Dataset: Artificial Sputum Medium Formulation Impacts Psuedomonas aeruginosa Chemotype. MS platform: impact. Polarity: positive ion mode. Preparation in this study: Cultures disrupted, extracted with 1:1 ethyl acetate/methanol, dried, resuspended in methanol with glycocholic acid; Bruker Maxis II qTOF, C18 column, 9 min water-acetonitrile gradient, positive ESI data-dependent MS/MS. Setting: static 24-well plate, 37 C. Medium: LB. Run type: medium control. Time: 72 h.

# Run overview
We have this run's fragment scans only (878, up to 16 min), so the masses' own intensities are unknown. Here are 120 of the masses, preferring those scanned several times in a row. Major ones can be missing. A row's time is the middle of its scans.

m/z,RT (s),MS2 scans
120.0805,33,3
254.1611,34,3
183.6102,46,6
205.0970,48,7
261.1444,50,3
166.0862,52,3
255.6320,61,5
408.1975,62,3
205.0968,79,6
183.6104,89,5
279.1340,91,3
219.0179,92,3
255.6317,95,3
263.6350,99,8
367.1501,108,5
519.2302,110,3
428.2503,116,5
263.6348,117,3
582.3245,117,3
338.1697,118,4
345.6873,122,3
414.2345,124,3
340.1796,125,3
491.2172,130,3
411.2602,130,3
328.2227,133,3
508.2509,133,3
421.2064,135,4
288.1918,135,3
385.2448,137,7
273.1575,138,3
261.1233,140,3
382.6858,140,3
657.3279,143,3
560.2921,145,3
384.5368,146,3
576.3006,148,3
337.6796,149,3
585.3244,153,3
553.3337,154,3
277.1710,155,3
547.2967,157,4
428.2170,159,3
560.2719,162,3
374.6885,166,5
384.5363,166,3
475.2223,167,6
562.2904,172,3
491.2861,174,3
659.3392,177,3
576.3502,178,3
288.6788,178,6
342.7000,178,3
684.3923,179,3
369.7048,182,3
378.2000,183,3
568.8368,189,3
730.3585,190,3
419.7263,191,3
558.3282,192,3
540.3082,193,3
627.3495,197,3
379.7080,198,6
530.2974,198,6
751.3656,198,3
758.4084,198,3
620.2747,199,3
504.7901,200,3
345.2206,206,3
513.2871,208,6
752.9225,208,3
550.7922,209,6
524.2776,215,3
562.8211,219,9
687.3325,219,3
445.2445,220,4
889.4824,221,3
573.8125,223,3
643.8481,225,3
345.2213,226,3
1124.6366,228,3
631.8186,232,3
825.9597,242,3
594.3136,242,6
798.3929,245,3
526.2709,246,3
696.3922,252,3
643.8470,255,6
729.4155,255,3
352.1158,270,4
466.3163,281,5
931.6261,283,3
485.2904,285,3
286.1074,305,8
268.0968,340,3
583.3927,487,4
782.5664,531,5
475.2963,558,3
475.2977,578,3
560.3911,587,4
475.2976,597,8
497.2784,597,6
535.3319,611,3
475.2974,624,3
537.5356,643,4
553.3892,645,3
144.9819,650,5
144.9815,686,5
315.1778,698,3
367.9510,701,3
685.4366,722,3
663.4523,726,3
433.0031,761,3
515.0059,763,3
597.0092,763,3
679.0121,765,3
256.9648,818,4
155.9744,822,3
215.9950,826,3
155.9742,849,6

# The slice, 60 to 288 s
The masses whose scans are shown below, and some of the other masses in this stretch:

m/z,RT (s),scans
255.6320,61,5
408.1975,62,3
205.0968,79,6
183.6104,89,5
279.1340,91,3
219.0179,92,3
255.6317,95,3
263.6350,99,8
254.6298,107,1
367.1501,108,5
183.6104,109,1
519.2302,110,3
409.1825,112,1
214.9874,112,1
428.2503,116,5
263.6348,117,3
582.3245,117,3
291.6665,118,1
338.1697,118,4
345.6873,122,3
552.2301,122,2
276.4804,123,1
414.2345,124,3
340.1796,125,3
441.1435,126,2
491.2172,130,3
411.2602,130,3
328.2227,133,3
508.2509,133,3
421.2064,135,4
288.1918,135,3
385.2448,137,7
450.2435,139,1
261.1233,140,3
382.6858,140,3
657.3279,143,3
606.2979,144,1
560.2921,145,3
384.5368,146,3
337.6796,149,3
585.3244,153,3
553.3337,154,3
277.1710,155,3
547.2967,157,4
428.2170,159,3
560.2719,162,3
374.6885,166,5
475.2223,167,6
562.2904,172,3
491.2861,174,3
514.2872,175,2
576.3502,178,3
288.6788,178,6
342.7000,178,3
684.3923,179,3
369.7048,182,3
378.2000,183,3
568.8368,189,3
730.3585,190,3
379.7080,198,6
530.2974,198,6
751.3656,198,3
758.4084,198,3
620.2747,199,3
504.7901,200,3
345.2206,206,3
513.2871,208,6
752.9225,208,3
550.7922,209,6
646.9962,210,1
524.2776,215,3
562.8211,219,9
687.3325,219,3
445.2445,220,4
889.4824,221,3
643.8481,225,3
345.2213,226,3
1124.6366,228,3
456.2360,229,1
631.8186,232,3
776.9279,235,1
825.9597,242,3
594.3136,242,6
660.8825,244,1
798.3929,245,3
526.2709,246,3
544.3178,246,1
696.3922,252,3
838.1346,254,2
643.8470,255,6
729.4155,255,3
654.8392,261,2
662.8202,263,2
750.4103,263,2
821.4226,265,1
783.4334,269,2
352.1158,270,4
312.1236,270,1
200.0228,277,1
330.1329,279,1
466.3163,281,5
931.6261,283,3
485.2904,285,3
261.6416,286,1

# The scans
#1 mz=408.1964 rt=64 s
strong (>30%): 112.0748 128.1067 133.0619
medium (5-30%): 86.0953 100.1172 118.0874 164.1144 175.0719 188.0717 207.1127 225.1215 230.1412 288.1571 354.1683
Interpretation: Low-mass fragments fit 128.1067 C7H14NO+.

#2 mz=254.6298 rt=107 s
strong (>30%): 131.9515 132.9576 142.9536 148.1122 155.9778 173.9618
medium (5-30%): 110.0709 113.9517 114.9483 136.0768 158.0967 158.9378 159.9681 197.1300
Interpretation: Likely inorganic or metal-containing ion. A better scan would help confirm this.

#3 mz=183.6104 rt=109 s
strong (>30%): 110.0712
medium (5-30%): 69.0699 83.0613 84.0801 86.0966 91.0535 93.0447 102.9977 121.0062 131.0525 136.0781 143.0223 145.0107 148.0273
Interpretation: Unknown.

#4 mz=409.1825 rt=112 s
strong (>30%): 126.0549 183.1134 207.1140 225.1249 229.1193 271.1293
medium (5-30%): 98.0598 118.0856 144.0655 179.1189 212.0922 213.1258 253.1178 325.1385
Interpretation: Mass differences fit C6H12O6 to 229.1193. Low-mass fragments fit 144.0655 C6H10NO3+, 126.0549 C6H8NO2+, 118.0856 C5H12NO2+, 98.0598 C5H8NO+.

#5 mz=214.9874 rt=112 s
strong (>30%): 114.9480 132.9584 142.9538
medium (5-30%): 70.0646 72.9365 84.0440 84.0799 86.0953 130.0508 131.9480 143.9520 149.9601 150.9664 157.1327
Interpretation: Likely inorganic or metal-containing ion.

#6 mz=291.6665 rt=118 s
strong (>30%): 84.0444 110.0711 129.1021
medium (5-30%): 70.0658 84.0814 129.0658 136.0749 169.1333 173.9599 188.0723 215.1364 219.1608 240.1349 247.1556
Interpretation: Low-mass fragments fit 84.0814 C5H10N+, 84.0444 C4H6NO+. Often a marker: 84.0814 (lysine or pipecolate immonium), 84.0444 (glutamate or glutamine fragment); isomers are possible.

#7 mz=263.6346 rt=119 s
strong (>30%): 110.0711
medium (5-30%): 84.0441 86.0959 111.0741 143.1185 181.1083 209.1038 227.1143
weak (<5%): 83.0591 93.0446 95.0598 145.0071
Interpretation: Unassigned.

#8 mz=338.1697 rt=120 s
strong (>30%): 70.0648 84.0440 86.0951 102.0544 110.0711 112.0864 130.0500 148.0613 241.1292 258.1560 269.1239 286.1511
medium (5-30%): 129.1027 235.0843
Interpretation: Tentative composition C16H24N3O5+. This spectrum alone may not be enough to confirm it.
Peaks:
  286.1511 = C13H22N2O5+•
  269.1239 = C13H19NO5+•
  241.1292 = C12H19NO4+•
  235.0843 = C12H13NO4+•
  130.0500 = C5H8NO3+
  129.1027 = C6H13N2O+
  112.0864 = C5H10N3+
  110.0711 = C5H8N3+
  102.0544 = C4H8NO2+
  84.0440 = C4H6NO+
  70.0648 = C4H8N+

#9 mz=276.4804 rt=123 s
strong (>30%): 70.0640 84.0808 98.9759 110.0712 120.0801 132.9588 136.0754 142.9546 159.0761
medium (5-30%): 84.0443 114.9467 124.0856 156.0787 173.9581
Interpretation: No annotation.

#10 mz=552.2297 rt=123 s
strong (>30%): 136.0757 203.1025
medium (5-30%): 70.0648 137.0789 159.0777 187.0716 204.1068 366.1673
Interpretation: [M+H]+ of C24H33N5O10; a weak lead is CC(NC(=O)C(N)CC(=O)O)C(=O)NC(Cc1ccc(O)cc1)C(=O)N1CCCC1C(=O)NC(CO)C(=O)O or something close to it.
Peaks:
  203.1025 = C8H15N2O4+
  187.0716 = C7H11N2O4+
  136.0757 = C8H10NO+
  70.0648 = C4H8N+
Chance of each structure for C24H33N5O10 [M+H]+:
  CC(NC(=O)C(N)CC(=O)O)C(=O)NC(Cc1ccc(O)cc1)C(=O)N1CCCC1C(=O)NC(CO)C(=O)O (0.24)
  NCC(=O)NC(CCC(=O)O)C(=O)NC(Cc1ccc(O)cc1)C(=O)N1CCCC1C(=O)NC(CO)C(=O)O (in silico) (0.03)
  not listed (0.73)

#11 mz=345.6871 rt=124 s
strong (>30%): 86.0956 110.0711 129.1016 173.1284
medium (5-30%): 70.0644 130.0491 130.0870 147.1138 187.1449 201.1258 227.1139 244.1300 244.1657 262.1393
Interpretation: Low-mass fragments fit 130.0491 C5H8NO3+, 110.0711 C5H8N3+, 86.0956 C5H12N+, 70.0644 C4H8N+. Often a marker: 110.0711 (histidine immonium), 86.0956 (leucine or isoleucine immonium), 70.0644 (proline immonium); isomers are possible.

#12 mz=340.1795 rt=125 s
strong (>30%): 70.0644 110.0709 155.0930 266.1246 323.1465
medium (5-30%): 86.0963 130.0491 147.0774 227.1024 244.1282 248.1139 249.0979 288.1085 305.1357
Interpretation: Likely metal adduct ion.

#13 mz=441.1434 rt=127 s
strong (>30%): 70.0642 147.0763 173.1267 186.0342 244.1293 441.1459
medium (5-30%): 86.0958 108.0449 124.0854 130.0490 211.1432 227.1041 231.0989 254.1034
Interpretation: [M+H]+ of C18H24N4O7S, probably Cc1cc(C)nc(NS(=O)(=O)c2ccc(NC3OC(CO)C(O)C(O)C3O)cc2)n1. Class: Benzene and substituted derivatives. A better scan would help confirm this.
Peaks:
  441.1459 = precursor
  244.1293 = C10H18N3O4+
  231.0989 = C12H13N3O2+•
  227.1041 = C13H13N3O+•
  211.1432 = C11H19N2O2+
  147.0763 = C5H11N2O3+
  130.0490 = C5H8NO3+
  108.0449 = C6H6NO+
  86.0958 = C5H12N+
  70.0642 = C4H8N+
Chance of each structure for C18H24N4O7S [M+H]+:
  Cc1cc(C)nc(NS(=O)(=O)c2ccc(NC3OC(CO)C(O)C(O)C3O)cc2)n1 (0.71)
  not listed (0.29)

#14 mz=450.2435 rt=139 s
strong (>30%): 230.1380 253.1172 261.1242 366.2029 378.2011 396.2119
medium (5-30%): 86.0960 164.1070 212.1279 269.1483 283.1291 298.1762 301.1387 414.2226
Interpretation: Probably not a sample metabolite as such: magnesium adduct ion, MgC18H39N4O5Cl+.

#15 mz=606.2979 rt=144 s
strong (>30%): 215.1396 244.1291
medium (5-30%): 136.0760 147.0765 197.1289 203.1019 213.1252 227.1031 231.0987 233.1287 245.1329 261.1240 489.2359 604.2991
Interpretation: Low-mass fragments fit 147.0765 C5H11N2O3+, 136.0760 C8H10NO+.

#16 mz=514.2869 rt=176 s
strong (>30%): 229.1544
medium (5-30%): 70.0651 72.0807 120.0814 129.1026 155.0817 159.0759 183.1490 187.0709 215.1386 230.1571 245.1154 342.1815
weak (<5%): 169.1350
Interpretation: C23H40N5O8+; most likely C23H39N5O8 as [M+H]+. No structure assigned. A better scan would help confirm this.
Peaks:
  245.1154 = C13H15N3O2+•
  229.1544 = C11H21N2O3+
  215.1386 = C10H19N2O3+
  187.0709 = C7H11N2O4+
  183.1490 = C10H19N2O+
  159.0759 = C6H11N2O3+
  155.0817 = C7H11N2O2+
  129.1026 = C6H13N2O+
  120.0814 = C8H10N+
  72.0807 = C4H10N+
  70.0651 = C4H8N+

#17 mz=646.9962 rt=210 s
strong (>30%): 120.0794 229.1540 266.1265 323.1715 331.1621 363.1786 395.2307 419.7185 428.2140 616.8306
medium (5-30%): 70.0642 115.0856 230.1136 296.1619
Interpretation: Low-mass fragments fit 115.0856 C5H11N2O+, 70.0642 C4H8N+. Often a marker: 70.0642 (proline immonium); isomers are possible.

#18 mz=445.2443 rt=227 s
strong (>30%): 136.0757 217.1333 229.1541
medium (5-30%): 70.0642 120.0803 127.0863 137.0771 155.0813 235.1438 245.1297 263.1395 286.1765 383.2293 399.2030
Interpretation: Mass differences fit C2H6O to 399.2030. Low-mass fragments fit 155.0813 C7H11N2O2+, 136.0757 C8H10NO+, 127.0863 C6H11N2O+, 120.0803 C8H10N+, 70.0642 C4H8N+. Often a marker: 136.0757 (tyrosine immonium); isomers are possible. Formula candidates: C23H33N4O5+ 0.14.

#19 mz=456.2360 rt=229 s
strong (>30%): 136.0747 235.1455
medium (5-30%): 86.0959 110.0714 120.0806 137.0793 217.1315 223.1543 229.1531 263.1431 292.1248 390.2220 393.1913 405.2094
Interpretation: Low-mass fragments fit 120.0806 C8H10N+, 86.0959 C5H12N+.

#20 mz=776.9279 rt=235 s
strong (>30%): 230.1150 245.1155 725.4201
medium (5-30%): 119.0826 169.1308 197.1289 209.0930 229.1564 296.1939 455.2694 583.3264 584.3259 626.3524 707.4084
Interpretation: Not annotated.

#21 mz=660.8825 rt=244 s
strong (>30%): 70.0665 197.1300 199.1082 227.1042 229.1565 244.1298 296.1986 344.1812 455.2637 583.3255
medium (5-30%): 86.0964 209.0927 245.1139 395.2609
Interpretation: Low-mass fragments fit 86.0964 C5H12N+. Often a marker: 86.0964 (leucine or isoleucine immonium); isomers are possible.

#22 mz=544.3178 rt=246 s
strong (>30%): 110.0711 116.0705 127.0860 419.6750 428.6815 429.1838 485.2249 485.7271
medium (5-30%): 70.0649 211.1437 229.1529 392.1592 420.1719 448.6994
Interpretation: Low-mass fragments fit 116.0705 C5H10NO2+, 110.0711 C5H8N3+, 70.0649 C4H8N+. Often a marker: 110.0711 (histidine immonium), 70.0649 (proline immonium); isomers are possible.

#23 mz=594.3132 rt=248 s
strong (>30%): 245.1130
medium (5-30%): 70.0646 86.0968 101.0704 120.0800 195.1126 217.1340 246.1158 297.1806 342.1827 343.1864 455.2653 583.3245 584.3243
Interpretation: Low-mass fragments fit 120.0800 C8H10N+, 101.0704 C4H9N2O+, 86.0968 C5H12N+, 70.0646 C4H8N+.

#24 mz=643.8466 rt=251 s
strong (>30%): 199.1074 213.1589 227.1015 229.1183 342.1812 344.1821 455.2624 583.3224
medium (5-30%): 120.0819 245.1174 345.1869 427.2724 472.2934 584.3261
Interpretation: No confident match or formula.

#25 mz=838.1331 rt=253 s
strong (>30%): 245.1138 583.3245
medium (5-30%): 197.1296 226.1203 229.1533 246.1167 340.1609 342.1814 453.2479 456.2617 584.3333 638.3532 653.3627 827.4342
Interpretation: Unassigned.

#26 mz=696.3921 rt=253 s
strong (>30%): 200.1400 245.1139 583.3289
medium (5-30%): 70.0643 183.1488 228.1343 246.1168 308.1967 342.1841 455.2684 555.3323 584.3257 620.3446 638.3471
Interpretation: Low-mass fragments fit 70.0643 C4H8N+. Often a marker: 70.0643 (proline immonium); isomers are possible.

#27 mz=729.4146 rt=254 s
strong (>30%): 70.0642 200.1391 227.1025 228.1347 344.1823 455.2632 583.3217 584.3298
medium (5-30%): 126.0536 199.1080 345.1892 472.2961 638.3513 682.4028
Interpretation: Mass differences fit C3H9NO2 to 638.3513. Low-mass fragments fit 70.0642 C4H8N+. Often a marker: 70.0642 (proline immonium); isomers are possible.

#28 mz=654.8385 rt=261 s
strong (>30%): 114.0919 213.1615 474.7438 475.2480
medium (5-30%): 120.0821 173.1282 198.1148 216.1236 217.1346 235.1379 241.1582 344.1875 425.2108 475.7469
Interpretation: Low-mass fragments fit 173.1282 C8H17N2O2+, 114.0919 C6H12NO+.

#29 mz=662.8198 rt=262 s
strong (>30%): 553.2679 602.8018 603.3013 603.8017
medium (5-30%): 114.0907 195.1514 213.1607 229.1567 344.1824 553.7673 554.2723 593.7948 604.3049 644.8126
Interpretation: Unassigned.

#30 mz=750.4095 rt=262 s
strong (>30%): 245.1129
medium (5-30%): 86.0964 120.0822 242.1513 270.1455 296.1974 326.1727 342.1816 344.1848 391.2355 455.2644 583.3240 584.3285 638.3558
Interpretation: Low-mass fragments fit 86.0964 C5H12N+. Often a marker: 86.0964 (leucine or isoleucine immonium); isomers are possible.

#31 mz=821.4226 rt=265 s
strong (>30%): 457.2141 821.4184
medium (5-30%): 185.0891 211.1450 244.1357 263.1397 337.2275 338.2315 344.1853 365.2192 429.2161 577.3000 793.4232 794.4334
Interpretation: C41H57N8O10+; most likely C41H56N8O10 as [M+H]+. No structure assigned. A better scan would help confirm this.
Peaks:
  821.4184 = precursor
  793.4232 = C40H57N8O9+ (loss of CO)
  457.2141 = C17H29N8O7+
  429.2161 = C27H29N2O3+
  338.2315 = C19H32NO4+
  337.2275 = C22H29N2O+
  263.1397 = C14H19N2O3+

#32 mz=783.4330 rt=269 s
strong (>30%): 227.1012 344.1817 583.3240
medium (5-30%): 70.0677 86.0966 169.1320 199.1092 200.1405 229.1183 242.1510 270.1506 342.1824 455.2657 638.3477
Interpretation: Low-mass fragments fit 86.0966 C5H12N+. Often a marker: 86.0966 (leucine or isoleucine immonium); isomers are possible.

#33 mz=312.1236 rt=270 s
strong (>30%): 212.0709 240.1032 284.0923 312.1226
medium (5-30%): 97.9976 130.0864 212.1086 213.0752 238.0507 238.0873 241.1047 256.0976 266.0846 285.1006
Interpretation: Composition C18H18NO4+; not identified further. A better scan would help confirm this.

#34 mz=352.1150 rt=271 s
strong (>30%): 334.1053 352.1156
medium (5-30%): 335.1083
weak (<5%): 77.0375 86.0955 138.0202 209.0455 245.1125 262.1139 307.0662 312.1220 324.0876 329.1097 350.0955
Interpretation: Tentative composition C18H19NNaO5+.
Peaks:
  352.1156 = precursor
  334.1053 = C18H17NNaO4+ (loss of H2O)
  312.1220 = C18H18NO4+ (loss of HNaO)
  86.0955 = C5H12N+
  77.0375 = C6H5+

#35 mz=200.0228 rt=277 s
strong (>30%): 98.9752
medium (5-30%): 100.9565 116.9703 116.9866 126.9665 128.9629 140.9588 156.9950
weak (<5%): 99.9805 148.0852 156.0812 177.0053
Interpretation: Likely inorganic or metal-containing ion.

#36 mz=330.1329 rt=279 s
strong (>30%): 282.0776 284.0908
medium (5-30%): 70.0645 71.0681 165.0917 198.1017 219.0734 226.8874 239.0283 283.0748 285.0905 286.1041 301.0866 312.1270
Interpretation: C18H20NO5+; most likely C18H19NO5 as [M+H]+. No structure assigned.
Peaks:
  284.0908 = C16H14NO4+ (loss of C2H6O)
  70.0645 = C4H8N+

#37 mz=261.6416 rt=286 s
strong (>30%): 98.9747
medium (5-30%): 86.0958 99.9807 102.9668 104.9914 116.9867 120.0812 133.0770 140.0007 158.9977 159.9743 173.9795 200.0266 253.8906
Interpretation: Likely inorganic or metal-containing ion.

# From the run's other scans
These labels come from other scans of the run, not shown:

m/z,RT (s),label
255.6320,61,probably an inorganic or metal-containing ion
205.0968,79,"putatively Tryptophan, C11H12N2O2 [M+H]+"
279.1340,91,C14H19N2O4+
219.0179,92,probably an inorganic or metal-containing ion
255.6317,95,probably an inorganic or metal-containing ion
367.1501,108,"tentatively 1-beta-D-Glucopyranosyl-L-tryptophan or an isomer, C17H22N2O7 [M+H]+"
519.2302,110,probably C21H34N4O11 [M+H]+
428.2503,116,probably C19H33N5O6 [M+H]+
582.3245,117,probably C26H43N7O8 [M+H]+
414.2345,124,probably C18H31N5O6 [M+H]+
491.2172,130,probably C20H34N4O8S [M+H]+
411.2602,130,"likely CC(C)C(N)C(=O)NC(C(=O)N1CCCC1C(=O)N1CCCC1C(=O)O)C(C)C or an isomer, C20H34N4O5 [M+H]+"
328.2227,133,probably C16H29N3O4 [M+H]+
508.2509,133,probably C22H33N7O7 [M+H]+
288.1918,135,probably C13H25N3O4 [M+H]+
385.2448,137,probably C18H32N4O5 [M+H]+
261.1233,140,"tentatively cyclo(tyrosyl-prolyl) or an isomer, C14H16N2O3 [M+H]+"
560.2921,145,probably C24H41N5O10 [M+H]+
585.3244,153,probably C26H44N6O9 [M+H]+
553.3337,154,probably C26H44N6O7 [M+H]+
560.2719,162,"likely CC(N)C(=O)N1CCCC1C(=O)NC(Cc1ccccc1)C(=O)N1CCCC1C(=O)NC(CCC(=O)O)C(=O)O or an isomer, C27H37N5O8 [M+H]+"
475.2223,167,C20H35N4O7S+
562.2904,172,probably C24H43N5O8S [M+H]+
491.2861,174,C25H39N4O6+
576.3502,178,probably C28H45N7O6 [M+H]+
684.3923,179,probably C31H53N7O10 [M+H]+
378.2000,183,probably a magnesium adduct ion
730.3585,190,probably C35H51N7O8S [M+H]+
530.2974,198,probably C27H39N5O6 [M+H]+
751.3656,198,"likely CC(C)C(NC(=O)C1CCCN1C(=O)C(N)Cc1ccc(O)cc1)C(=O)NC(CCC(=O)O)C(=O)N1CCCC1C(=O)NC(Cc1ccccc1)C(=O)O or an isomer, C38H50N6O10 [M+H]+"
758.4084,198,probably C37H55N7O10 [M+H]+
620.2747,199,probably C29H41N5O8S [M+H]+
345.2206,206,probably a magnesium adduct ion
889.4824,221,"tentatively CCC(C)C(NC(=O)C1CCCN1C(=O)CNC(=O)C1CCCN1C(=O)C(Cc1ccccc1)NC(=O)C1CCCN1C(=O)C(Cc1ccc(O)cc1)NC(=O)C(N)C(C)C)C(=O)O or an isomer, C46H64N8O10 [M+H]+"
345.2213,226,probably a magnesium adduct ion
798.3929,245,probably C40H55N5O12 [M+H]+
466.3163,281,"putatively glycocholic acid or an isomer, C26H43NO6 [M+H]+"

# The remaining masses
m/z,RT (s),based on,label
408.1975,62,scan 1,unassigned
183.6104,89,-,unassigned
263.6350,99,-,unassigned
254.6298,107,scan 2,probably an inorganic or metal-containing ion
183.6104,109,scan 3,unassigned
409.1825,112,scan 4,unassigned
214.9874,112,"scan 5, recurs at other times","probably an inorganic or metal-containing ion (perhaps background, or a peak's tail)"
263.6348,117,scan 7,unassigned
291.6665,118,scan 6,unassigned
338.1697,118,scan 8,tentatively C16H24N3O5+
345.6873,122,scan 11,unassigned
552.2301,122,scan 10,"tentatively CC(NC(=O)C(N)CC(=O)O)C(=O)NC(Cc1ccc(O)cc1)C(=O)N1CCCC1C(=O)NC(CO)C(=O)O or an isomer, C24H33N5O10 [M+H]+"
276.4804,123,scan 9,unassigned
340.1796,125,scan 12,probably a metal adduct ion
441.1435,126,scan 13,"likely Cc1cc(C)nc(NS(=O)(=O)c2ccc(NC3OC(CO)C(O)C(O)C3O)cc2)n1, C18H24N4O7S [M+H]+"
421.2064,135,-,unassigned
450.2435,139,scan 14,probably a magnesium adduct ion
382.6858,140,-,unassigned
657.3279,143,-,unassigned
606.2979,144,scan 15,unassigned
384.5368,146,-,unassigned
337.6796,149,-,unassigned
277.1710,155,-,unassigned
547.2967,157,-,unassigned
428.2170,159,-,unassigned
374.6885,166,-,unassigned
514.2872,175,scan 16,probably C23H39N5O8 [M+H]+
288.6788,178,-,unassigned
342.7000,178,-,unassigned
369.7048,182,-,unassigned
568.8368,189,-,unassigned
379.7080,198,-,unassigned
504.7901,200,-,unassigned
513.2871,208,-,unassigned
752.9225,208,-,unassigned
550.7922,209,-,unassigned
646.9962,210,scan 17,unassigned
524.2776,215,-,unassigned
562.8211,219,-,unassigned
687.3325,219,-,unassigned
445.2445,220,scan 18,unassigned
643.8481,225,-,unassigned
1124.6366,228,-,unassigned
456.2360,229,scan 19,unassigned
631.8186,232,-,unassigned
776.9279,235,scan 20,unassigned
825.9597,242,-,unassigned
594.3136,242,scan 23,unassigned
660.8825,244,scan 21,unassigned
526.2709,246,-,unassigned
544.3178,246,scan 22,unassigned
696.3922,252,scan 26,unassigned
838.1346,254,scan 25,unassigned
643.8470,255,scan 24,unassigned
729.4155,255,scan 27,unassigned
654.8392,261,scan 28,unassigned
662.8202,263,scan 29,unassigned
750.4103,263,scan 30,unassigned
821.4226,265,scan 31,probably C41H56N8O10 [M+H]+
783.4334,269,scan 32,unassigned
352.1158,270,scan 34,tentatively C18H19NNaO5+
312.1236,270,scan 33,probably C18H18NO4+
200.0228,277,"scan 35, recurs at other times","probably an inorganic or metal-containing ion (perhaps background, or a peak's tail)"
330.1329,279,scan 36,probably C18H19NO5 [M+H]+
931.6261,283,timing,probably [2M+H]+ of the molecule that gives 466.3163 (putatively glycocholic acid or an isomer)
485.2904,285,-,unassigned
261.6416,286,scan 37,probably an inorganic or metal-containing ion

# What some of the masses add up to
- At 281 s, 2 masses probably come from one molecule, putatively glycocholic acid or an isomer (C26H43NO6): 466.3163 [M+H]+ and 931.6261 [2M+H]+.